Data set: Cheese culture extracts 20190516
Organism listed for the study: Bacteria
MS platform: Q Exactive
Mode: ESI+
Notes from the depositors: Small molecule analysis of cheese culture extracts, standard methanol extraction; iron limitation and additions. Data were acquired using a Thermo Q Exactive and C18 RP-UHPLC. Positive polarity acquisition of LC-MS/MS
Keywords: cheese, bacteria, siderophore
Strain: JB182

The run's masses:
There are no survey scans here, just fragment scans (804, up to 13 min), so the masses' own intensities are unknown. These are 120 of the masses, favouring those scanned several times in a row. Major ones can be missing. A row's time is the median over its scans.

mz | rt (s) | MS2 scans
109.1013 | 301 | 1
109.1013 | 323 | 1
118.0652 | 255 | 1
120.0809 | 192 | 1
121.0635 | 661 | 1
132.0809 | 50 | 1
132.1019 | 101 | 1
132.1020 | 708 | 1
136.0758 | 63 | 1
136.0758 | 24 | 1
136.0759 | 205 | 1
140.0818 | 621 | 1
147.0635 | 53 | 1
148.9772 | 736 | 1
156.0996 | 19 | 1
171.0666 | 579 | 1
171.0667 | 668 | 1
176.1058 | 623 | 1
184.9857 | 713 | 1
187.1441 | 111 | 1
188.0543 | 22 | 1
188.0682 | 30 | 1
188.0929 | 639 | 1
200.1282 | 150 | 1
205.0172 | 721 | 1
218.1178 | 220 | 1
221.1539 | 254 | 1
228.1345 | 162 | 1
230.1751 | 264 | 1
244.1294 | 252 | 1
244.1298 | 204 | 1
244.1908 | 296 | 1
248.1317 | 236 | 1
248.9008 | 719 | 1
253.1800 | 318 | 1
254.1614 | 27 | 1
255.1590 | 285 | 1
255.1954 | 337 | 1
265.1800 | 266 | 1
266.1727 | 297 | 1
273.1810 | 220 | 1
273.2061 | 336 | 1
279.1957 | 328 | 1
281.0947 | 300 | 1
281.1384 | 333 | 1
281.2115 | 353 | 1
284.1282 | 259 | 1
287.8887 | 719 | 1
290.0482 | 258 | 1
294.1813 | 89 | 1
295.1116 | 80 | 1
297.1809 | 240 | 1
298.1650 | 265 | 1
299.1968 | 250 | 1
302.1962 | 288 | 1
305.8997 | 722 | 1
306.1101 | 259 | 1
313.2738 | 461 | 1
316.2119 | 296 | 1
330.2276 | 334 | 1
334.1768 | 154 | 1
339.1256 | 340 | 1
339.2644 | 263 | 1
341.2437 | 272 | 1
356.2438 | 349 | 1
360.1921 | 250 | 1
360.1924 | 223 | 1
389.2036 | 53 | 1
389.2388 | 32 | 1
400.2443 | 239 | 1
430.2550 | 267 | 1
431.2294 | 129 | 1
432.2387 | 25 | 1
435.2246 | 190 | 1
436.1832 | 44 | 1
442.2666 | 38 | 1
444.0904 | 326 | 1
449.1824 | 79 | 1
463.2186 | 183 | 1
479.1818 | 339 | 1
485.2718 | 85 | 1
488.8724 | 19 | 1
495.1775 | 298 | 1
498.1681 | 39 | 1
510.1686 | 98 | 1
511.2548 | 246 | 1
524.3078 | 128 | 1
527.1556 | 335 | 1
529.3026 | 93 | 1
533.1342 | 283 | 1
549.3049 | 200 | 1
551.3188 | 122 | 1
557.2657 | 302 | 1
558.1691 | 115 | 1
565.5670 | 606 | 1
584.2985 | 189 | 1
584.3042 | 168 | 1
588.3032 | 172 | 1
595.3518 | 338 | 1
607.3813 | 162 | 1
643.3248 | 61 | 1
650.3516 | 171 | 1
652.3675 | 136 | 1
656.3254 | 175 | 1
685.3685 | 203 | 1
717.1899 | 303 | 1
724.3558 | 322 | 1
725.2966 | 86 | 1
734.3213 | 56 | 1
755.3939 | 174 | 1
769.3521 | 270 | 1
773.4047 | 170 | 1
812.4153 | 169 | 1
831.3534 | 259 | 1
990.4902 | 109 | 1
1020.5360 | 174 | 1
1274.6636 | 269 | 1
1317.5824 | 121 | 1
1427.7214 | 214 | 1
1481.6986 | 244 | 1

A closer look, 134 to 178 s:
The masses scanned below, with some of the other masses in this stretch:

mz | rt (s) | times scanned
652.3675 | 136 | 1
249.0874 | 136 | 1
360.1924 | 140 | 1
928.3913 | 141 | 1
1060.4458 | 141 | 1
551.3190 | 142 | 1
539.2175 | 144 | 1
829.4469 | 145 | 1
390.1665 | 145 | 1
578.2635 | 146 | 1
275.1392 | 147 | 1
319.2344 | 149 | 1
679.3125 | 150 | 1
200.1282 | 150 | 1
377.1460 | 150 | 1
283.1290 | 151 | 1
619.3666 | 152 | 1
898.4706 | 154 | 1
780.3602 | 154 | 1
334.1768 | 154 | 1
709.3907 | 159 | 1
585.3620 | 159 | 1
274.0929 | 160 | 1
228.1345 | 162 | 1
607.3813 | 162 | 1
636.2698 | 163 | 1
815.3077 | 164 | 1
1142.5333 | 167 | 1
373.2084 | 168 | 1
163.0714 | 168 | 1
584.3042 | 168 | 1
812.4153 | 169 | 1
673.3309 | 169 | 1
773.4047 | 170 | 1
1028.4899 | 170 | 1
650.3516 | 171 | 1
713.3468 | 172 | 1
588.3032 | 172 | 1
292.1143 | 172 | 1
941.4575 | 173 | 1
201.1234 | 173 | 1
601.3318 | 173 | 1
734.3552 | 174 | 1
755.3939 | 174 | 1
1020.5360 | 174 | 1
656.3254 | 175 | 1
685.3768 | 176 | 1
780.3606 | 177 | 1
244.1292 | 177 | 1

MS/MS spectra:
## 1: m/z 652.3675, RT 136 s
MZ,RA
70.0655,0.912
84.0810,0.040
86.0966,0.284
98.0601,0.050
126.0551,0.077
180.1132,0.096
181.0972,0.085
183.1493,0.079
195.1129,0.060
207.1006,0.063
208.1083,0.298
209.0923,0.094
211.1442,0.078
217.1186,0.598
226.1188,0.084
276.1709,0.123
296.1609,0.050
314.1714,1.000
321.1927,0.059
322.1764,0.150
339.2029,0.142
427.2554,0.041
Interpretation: Likely formula C30H49N7O9 ([M+H]+, ion C30H50N7O9+). Class: Polypeptides.
Assigned peaks: 70.0655 C4H8N+; 84.0810 C5H10N+; 86.0966 C5H12N+; 98.0601 C5H8NO+; 126.0551 C6H8NO2+; 180.1132 C9H14N3O+; 181.0972 C9H13N2O2+; 183.1493 C10H19N2O+; 195.1129 C10H15N2O2+; 208.1083 C10H14N3O2+; 209.0923 C10H13N2O3+; 211.1442 C11H19N2O2+; 217.1186 C9H17N2O4+; 226.1188 C10H16N3O3+; 276.1709 C15H22N3O2+; 296.1609 C14H22N3O4+; 314.1714 C14H24N3O5+; 321.1927 C16H25N4O3+; 322.1764 C16H24N3O4+; 427.2554 C20H35N4O6+
Candidates for C30H49N7O9 [M+H]+, with the chance of each: CC(C)CC(NC(=O)C1CCCN1C(=O)C(N)CCC(N)=O)C(=O)N1CCCC1C(=O)N1CCCC1C(=O)NC(C(=O)O)C(C)O (in silico): 0.16; something else: 0.84

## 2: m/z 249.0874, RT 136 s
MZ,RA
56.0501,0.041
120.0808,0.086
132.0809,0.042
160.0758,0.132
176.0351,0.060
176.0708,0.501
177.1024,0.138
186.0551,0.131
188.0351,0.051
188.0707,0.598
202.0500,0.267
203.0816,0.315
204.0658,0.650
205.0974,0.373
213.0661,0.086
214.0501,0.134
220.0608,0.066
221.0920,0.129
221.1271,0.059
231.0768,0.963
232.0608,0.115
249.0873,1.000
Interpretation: Likely formula C12H12N2O4 ([M+H]+, ion C12H13N2O4+).
Assigned peaks: 56.0501 C3H6N+; 120.0808 C8H10N+; 132.0809 C9H10N+; 160.0758 C10H10NO+ loss of C2H3NO3; 176.0351 C9H6NO3+ loss of C3H7NO; 176.0708 C10H10NO2+ loss of C2H3NO2; 177.1024 C10H13N2O+ loss of C2O3; 186.0551 C11H8NO2+ loss of CH5NO2; 188.0351 C10H6NO3+ loss of C2H7NO; 188.0707 C11H10NO2+ loss of CH3NO2; 202.0500 C11H8NO3+ loss of CH5NO; 203.0816 C11H11N2O2+ loss of CH2O2; 204.0658 C11H10NO3+ loss of CH3NO; 205.0974 C11H13N2O2+ loss of CO2; 213.0661 C12H9N2O2+ loss of 2 H2O; 214.0501 C12H8NO3+ loss of H2O + NH3; 220.0608 C11H10NO4+ loss of CH3N; 221.0920 C11H13N2O3+ loss of CO; 231.0768 C12H11N2O3+ loss of H2O; 232.0608 C12H10NO4+ loss of NH3; 249.0873 C12H13N2O4+ (precursor)

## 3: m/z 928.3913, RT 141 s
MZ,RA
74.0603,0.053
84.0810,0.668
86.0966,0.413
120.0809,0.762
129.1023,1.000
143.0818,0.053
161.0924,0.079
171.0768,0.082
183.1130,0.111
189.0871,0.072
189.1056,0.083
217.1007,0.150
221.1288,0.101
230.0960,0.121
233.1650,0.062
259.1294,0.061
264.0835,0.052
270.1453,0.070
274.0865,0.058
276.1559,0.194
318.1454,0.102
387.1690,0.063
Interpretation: Low-mass fragments fit 171.0768 C7H11N2O3+, 161.0924 C6H13N2O3+, 143.0818 C6H11N2O2+, 129.1023 C6H13N2O+, 120.0809 C8H10N+, 86.0966 C5H12N+, 84.0810 C5H10N+, 74.0603 C3H8NO+. Often a marker: 120.0809 (phenylalanine immonium), 86.0966 (leucine or isoleucine immonium), 84.0810 (lysine or pipecolate immonium); isomers are possible.

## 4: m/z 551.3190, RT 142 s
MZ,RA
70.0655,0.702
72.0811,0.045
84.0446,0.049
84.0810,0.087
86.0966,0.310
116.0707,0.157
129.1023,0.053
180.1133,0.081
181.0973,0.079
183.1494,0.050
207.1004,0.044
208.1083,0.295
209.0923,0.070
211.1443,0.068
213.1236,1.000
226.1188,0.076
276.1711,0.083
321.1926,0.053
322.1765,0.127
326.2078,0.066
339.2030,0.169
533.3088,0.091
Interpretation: Likely formula C26H42N6O7 ([M+H]+, ion C26H43N6O7+).
Assigned peaks: 70.0655 C4H8N+; 72.0811 C4H10N+; 84.0446 C4H6NO+; 84.0810 C5H10N+; 86.0966 C5H12N+; 116.0707 C5H10NO2+; 129.1023 C6H13N2O+; 180.1133 C9H14N3O+; 181.0973 C9H13N2O2+; 183.1494 C10H19N2O+; 208.1083 C10H14N3O2+; 209.0923 C10H13N2O3+; 211.1443 C11H19N2O2+; 213.1236 C10H17N2O3+; 226.1188 C10H16N3O3+; 276.1711 C15H22N3O2+; 321.1926 C16H25N4O3+; 322.1765 C16H24N3O4+; 326.2078 C16H28N3O4+; 339.2030 C16H27N4O4+; 533.3088 C26H41N6O6+ loss of H2O
Candidates for C26H42N6O7 [M+H]+, with the chance of each: CC(C)CC(NC(=O)C1CCCN1C(=O)C(N)CCC(N)=O)C(=O)N1CCCC1C(=O)N1CCCC1C(=O)O (in silico): 0.08; CCC(C)C(NC(=O)C(CCC(N)=O)NC(=O)C1CCCN1)C(=O)N1CCCC1C(=O)N1CCCC1C(=O)O (in silico): 0.03; CCC(C)C(NC(=O)C1CCCN1C(=O)C(N)CCC(N)=O)C(=O)N1CCCC1C(=O)N1CCCC1C(=O)O (in silico): 0.03; something else: 0.86

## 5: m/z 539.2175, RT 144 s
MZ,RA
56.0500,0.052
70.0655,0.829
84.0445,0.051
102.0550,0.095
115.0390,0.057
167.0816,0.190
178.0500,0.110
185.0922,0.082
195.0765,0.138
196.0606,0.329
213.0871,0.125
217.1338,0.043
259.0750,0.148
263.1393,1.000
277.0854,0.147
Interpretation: Candidate ion formulas, none certain: C32H31N2O6+, score 0.31. Low-mass fragments fit 167.0816 C8H11N2O2+, 115.0390 C5H7O3+, 102.0550 C4H8NO2+, 84.0445 C4H6NO+, 70.0655 C4H8N+, 56.0500 C3H6N+. Often a marker: 70.0655 (proline immonium); isomers are possible.

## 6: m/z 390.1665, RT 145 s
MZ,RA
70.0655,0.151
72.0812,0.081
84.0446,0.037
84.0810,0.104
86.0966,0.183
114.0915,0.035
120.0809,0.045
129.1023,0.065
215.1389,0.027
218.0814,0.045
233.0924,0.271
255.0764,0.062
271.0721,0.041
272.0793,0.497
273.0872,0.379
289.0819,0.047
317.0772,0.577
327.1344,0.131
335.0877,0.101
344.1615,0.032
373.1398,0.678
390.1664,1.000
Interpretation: The ion is C19H24N3O6+.
Assigned peaks: 70.0655 C4H8N+; 72.0812 C4H10N+; 84.0446 C4H6NO+; 84.0810 C5H10N+; 86.0966 C5H12N+; 114.0915 C6H12NO+; 120.0809 C8H10N+; 129.1023 C6H13N2O+; 215.1389 C10H19N2O3+; 218.0814 C12H12NO3+; 233.0924 C12H13N2O3+; 255.0764 C14H11N2O3+; 271.0721 C14H11N2O4+; 272.0793 C14H12N2O4+•; 273.0872 C14H13N2O4+; 289.0819 C14H13N2O5+; 317.0772 C15H13N2O6+ loss of C4H11N; 327.1344 C18H19N2O4+ loss of CH5NO2; 344.1615 C18H22N3O4+ loss of CH2O2; 373.1398 C19H21N2O6+ loss of NH3; 390.1664 C19H24N3O6+ (precursor)

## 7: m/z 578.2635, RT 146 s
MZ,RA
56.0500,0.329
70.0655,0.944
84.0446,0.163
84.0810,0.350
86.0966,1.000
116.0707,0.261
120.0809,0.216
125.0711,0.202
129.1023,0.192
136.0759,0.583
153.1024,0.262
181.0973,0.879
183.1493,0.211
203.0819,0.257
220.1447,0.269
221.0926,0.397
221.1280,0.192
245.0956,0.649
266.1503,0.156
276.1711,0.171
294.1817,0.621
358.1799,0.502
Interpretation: Low-mass fragments fit 153.1024 C8H13N2O+, 136.0759 C8H10NO+, 129.1023 C6H13N2O+, 125.0711 C6H9N2O+, 120.0809 C8H10N+, 116.0707 C5H10NO2+, 86.0966 C5H12N+, 84.0810 C5H10N+, 84.0446 C4H6NO+, 70.0655 C4H8N+, 56.0500 C3H6N+. Often a marker: 136.0759 (tyrosine immonium), 120.0809 (phenylalanine immonium), 86.0966 (leucine or isoleucine immonium); isomers are possible.

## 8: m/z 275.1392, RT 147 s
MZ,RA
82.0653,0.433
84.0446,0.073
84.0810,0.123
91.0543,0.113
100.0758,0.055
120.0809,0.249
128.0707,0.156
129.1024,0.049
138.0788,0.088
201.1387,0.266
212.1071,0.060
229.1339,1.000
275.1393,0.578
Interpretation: Likely formula C15H18N2O3 ([M+H]+, ion C15H19N2O3+). Class: Carboxylic acids and derivatives.
Assigned peaks: 82.0653 C5H8N+; 84.0446 C4H6NO+; 84.0810 C5H10N+; 91.0543 C7H7+; 100.0758 C5H10NO+; 120.0809 C8H10N+; 128.0707 C6H10NO2+; 129.1024 C6H13N2O+; 201.1387 C13H17N2+ loss of C2H2O3; 212.1071 C14H14NO+ loss of CH5NO2; 229.1339 C14H17N2O+ loss of CH2O2; 275.1393 C15H19N2O3+ (precursor)
Candidates for C15H18N2O3 [M+H]+, with the chance of each: O=C(NC(Cc1ccccc1)C(=O)O)C1=NCCCC1 (in silico): 0.15; something else: 0.85

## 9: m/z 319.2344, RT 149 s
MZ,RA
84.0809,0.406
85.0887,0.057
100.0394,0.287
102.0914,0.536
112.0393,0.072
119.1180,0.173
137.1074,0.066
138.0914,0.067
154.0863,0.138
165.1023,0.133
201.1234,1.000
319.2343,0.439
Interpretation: Likely formula C14H30N4O4 ([M+H]+, ion C14H31N4O4+).
Assigned peaks: 84.0809 C5H10N+; 100.0394 C4H6NO2+; 102.0914 C5H12NO+; 112.0393 C5H6NO2+; 119.1180 C5H15N2O+; 137.1074 C8H13N2+; 138.0914 C8H12NO+; 154.0863 C8H12NO2+; 165.1023 C9H13N2O+; 201.1234 C9H17N2O3+; 319.2343 C14H31N4O4+ (precursor)
Candidates for C14H30N4O4 [M+H]+, with the chance of each: NCCCCCN(O)C(=O)CCC(=O)NCCCCCNO (in silico): 0.17; NCCCCCN(O)C(=O)CCC(=O)N(O)CCCCCN (in silico): 0.04; something else: 0.79

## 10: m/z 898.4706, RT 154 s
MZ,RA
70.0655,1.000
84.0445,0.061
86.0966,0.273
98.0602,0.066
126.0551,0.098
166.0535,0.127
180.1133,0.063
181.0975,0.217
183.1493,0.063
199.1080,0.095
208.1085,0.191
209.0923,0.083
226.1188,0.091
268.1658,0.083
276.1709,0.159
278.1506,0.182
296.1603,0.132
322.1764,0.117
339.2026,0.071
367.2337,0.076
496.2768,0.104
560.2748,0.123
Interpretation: Low-mass fragments fit 126.0551 C6H8NO2+, 98.0602 C5H8NO+, 86.0966 C5H12N+, 84.0445 C4H6NO+, 70.0655 C4H8N+. Often a marker: 86.0966 (leucine or isoleucine immonium), 70.0655 (proline immonium); isomers are possible.

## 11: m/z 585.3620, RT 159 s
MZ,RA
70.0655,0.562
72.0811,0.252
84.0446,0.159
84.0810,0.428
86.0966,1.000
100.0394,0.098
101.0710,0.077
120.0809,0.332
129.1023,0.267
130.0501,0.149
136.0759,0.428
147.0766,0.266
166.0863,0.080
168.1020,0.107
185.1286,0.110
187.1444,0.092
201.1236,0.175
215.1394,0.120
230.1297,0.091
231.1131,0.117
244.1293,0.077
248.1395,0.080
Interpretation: [M+H]+ of C27H48N6O8; a weak lead is dehydroxynocardamine, O=C1CCC(O)=NCCCCCN=C(O)CCC(O)=NCCCCCN(O)C(=O)CCC(O)=NCCCCCN1O or something close to it. A better scan would help confirm this.
Assigned peaks: 70.0655 C4H8N+; 72.0811 C4H10N+; 84.0446 C4H6NO+; 84.0810 C5H10N+; 86.0966 C5H12N+; 100.0394 C4H6NO2+; 101.0710 C4H9N2O+; 120.0809 C8H10N+; 129.1023 C6H13N2O+; 130.0501 C5H8NO3+; 136.0759 C8H10NO+; 147.0766 C5H11N2O3+; 166.0863 C9H12NO2+; 168.1020 C9H14NO2+; 185.1286 C9H17N2O2+; 187.1444 C9H19N2O2+; 201.1236 C9H17N2O3+; 215.1394 C10H19N2O3+; 230.1297 C13H16N3O+; 231.1131 C13H15N2O2+; 244.1293 C10H18N3O4+; 248.1395 C13H18N3O2+
Candidates for C27H48N6O8 [M+H]+, with the chance of each: dehydroxynocardamine, O=C1CCC(O)=NCCCCCN=C(O)CCC(O)=NCCCCCN(O)C(=O)CCC(O)=NCCCCCN1O: 0.39; something else: 0.61

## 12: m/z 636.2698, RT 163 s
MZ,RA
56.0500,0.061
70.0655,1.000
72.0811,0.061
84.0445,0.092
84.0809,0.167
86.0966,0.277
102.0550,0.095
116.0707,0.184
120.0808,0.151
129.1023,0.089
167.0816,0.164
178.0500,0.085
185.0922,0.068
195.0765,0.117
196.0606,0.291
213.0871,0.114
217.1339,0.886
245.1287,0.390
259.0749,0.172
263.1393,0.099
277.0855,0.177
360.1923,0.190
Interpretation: Likely formula C29H41N5O9S ([M+H]+, ion C29H42N5O9S+).
Assigned peaks: 56.0500 C3H6N+; 70.0655 C4H8N+; 72.0811 C4H10N+; 84.0445 C4H6NO+; 84.0809 C5H10N+; 86.0966 C5H12N+; 102.0550 C4H8NO2+; 116.0707 C5H10NO2+; 120.0808 C8H10N+; 129.1023 C6H13N2O+; 167.0816 C8H11N2O2+; 178.0500 C9H8NO3+; 185.0922 C8H13N2O3+; 195.0765 C9H11N2O3+; 196.0606 C9H10NO4+; 213.0871 C9H13N2O4+; 217.1339 C13H17N2O+; 245.1287 C14H17N2O2+; 263.1393 C14H19N2O3+
Candidates for C29H41N5O9S [M+H]+, with the chance of each: CS(=O)CCC(NC(=O)C(N)CCC(=O)O)C(=O)N1CCCC1C(=O)NC(Cc1ccccc1)C(=O)N1CCCC1C(=O)O (in silico): 0.15; something else: 0.85

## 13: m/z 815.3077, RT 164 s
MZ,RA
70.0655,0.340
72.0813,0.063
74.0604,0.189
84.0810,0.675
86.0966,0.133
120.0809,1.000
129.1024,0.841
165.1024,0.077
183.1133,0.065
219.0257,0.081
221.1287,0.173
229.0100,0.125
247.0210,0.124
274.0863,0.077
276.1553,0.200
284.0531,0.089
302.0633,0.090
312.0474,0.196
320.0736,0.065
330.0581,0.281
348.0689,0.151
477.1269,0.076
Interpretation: Low-mass fragments fit 165.1024 C9H13N2O+, 129.1024 C6H13N2O+, 120.0809 C8H10N+, 86.0966 C5H12N+, 84.0810 C5H10N+, 74.0604 C3H8NO+, 72.0813 C4H10N+, 70.0655 C4H8N+. Often a marker: 120.0809 (phenylalanine immonium), 84.0810 (lysine or pipecolate immonium), 70.0655 (proline immonium); isomers are possible.

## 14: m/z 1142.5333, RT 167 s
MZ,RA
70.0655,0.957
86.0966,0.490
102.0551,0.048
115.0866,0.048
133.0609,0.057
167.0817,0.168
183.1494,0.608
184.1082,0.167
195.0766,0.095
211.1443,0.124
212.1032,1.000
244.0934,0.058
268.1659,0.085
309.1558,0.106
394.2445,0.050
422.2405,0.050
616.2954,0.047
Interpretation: Low-mass fragments fit 167.0817 C8H11N2O2+, 86.0966 C5H12N+, 70.0655 C4H8N+. Often a marker: 86.0966 (leucine or isoleucine immonium), 70.0655 (proline immonium); isomers are possible.

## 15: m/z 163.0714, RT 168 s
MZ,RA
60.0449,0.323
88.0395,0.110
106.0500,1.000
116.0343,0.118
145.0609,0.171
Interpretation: [M+H]+ of C5H10N2O4; probably Glycyl-serine, NCC(=O)NC(CO)C(=O)O or a near isomer.
Assigned peaks: 60.0449 C2H6NO+; 88.0395 C3H6NO2+ loss of C2H5NO2; 106.0500 C3H8NO3+ loss of C2H3NO; 116.0343 C4H6NO3+ loss of CH5NO; 145.0609 C5H9N2O3+ loss of H2O

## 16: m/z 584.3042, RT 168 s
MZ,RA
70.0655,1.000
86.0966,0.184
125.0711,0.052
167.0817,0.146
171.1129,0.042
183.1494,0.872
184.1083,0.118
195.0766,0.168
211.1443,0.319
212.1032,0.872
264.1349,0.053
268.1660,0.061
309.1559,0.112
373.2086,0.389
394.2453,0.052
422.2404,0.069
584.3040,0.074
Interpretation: Tentative composition C25H42N7O9+. Another ion of the same compound would help confirm this.
Assigned peaks: 70.0655 C4H8N+; 86.0966 C5H12N+; 125.0711 C6H9N2O+; 167.0817 C8H11N2O2+; 171.1129 C8H15N2O2+; 183.1494 C10H19N2O+; 184.1083 C8H14N3O2+; 195.0766 C9H11N2O3+; 211.1443 C11H19N2O2+; 212.1032 C9H14N3O3+; 264.1349 C13H18N3O3+; 268.1660 C13H22N3O3+; 309.1559 C14H21N4O4+; 373.2086 C16H29N4O6+; 584.3040 C25H42N7O9+ (precursor)

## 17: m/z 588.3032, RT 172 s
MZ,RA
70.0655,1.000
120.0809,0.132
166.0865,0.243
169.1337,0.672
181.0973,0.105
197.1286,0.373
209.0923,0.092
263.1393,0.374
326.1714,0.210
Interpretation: [M+H]+ of C29H41N5O8; a weak lead is CC(C)C(NC(=O)C1CCCN1)C(=O)NC(CCC(=O)O)C(=O)N1CCCC1C(=O)NC(Cc1ccccc1)C(=O)O or something close to it.
Assigned peaks: 70.0655 C4H8N+; 120.0809 C8H10N+; 166.0865 C9H12NO2+; 169.1337 C9H17N2O+; 181.0973 C9H13N2O2+; 197.1286 C10H17N2O2+; 209.0923 C10H13N2O3+; 263.1393 C14H19N2O3+; 326.1714 C15H24N3O5+
Candidates for C29H41N5O8 [M+H]+, with the chance of each: CC(C)C(NC(=O)C1CCCN1)C(=O)NC(CCC(=O)O)C(=O)N1CCCC1C(=O)NC(Cc1ccccc1)C(=O)O: 0.39; CC(C)C(N)C(=O)N1CCCC1C(=O)NC(CCC(=O)O)C(=O)N1CCCC1C(=O)NC(Cc1ccccc1)C(=O)O (in silico): 0.06; something else: 0.55

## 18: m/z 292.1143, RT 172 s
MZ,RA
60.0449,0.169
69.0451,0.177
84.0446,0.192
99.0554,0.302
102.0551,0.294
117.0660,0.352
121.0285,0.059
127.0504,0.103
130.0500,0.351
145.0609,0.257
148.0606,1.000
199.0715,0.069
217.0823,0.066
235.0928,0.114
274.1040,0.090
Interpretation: [M+H]+ of C10H17N3O7; a weak lead is Gly-Ser-Glu, NCC(=O)NC(CO)C(=O)NC(CCC(=O)O)C(=O)O or something close to it.
Assigned peaks: 60.0449 C2H6NO+; 69.0451 C3H5N2+; 84.0446 C4H6NO+; 99.0554 C4H7N2O+; 102.0551 C4H8NO2+; 117.0660 C4H9N2O2+; 121.0285 C7H5O2+; 127.0504 C5H7N2O2+; 130.0500 C5H8NO3+; 145.0609 C5H9N2O3+; 148.0606 C5H10NO4+; 199.0715 C8H11N2O4+ loss of C2H7NO3; 217.0823 C8H13N2O5+ loss of C2H5NO2; 235.0928 C8H15N2O6+ loss of C2H3NO; 274.1040 C10H16N3O6+ loss of H2O

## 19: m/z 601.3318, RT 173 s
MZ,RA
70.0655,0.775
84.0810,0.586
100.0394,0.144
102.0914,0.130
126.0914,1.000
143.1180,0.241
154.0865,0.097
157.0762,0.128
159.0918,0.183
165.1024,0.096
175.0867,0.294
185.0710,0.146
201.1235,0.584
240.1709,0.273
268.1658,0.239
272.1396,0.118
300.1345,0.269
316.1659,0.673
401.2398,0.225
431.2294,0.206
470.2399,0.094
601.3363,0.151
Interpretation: Candidate ion formulas, none certain: C25H45N8O9+, score 0.12. Low-mass fragments fit 165.1024 C9H13N2O+, 159.0918 C10H11N2+, 157.0762 C10H9N2+, 154.0865 C8H12NO2+, 143.1180 C7H15N2O+, 126.0914 C7H12NO+, 102.0914 C5H12NO+, 100.0394 C4H6NO2+, 84.0810 C5H10N+, 70.0655 C4H8N+. Often a marker: 159.0918 (tryptophan immonium), 84.0810 (lysine or pipecolate immonium), 70.0655 (proline immonium); isomers are possible.

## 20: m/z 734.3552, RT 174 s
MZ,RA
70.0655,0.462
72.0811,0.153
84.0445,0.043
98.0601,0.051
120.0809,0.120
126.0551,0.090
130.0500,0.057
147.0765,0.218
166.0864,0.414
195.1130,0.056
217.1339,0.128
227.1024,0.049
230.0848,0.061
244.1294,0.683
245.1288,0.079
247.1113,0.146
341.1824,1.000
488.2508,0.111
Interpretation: Likely formula C34H51N7O9S ([M+H]+, ion C34H52N7O9S+).
Assigned peaks: 70.0655 C4H8N+; 72.0811 C4H10N+; 84.0445 C4H6NO+; 98.0601 C5H8NO+; 120.0809 C8H10N+; 126.0551 C6H8NO2+; 130.0500 C5H8NO3+; 147.0765 C5H11N2O3+; 195.1130 C10H15N2O2+; 217.1339 C13H17N2O+; 227.1024 C10H15N2O4+; 244.1294 C10H18N3O4+; 245.1288 C14H17N2O2+; 341.1824 C15H25N4O5+

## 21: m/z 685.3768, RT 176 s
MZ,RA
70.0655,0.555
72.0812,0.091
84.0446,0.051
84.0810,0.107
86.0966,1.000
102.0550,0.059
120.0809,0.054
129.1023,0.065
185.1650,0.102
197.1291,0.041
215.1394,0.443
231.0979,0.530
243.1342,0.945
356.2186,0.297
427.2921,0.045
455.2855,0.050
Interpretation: Likely formula C31H52N6O11 ([M+H]+, ion C31H53N6O11+).
Assigned peaks: 70.0655 C4H8N+; 72.0812 C4H10N+; 84.0446 C4H6NO+; 84.0810 C5H10N+; 86.0966 C5H12N+; 102.0550 C4H8NO2+; 120.0809 C8H10N+; 129.1023 C6H13N2O+; 185.1650 C10H21N2O+; 197.1291 C10H17N2O2+; 215.1394 C10H19N2O3+; 231.0979 C9H15N2O5+; 243.1342 C11H19N2O4+; 356.2186 C17H30N3O5+

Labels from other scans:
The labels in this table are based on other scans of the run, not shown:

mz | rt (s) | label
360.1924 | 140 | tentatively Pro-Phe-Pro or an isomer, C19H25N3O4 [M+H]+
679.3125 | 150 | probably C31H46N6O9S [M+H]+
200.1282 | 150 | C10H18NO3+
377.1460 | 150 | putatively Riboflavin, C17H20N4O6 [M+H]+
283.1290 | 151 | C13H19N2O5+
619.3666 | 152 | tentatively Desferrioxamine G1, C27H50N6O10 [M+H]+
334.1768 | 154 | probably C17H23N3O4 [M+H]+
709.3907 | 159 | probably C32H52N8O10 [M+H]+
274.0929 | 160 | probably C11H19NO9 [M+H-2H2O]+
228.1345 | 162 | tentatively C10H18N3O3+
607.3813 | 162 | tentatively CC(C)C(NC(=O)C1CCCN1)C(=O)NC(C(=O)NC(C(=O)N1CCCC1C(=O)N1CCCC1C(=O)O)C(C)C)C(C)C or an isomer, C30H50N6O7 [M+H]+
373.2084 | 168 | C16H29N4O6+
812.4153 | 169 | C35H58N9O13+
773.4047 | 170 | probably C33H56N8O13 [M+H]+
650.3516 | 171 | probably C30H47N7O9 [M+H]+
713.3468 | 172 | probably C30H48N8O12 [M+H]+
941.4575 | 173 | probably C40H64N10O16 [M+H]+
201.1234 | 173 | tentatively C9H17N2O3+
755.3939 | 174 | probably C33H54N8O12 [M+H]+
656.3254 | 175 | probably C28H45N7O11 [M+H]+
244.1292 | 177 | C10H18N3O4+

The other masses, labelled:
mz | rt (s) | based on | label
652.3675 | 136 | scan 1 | probably C30H49N7O9 [M+H]+
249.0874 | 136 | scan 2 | probably C12H12N2O4 [M+H]+
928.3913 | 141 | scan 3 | unassigned
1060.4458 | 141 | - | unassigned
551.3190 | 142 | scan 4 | probably C26H42N6O7 [M+H]+
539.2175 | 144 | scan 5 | unassigned
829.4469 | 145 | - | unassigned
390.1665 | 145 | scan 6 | C19H24N3O6+
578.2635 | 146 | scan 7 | unassigned
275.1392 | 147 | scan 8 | probably C15H18N2O3 [M+H]+
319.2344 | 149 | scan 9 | probably C14H30N4O4 [M+H]+
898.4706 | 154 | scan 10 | unassigned
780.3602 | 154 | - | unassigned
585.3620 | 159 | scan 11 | tentatively dehydroxynocardamine or an isomer, C27H48N6O8 [M+H]+
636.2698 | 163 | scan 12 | probably C29H41N5O9S [M+H]+
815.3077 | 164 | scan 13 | unassigned
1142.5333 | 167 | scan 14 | unassigned
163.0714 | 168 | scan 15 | likely Glycyl-serine or an isomer, C5H10N2O4 [M+H]+
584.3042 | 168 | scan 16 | tentatively C25H42N7O9+
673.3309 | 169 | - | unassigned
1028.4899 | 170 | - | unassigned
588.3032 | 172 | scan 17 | tentatively CC(C)C(NC(=O)C1CCCN1)C(=O)NC(CCC(=O)O)C(=O)N1CCCC1C(=O)NC(Cc1ccccc1)C(=O)O or an isomer, C29H41N5O8 [M+H]+
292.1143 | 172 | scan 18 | tentatively Gly-Ser-Glu or an isomer, C10H17N3O7 [M+H]+
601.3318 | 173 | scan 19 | unassigned
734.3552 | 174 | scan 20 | probably C34H51N7O9S [M+H]+
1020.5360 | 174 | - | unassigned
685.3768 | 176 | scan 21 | probably C31H52N6O11 [M+H]+
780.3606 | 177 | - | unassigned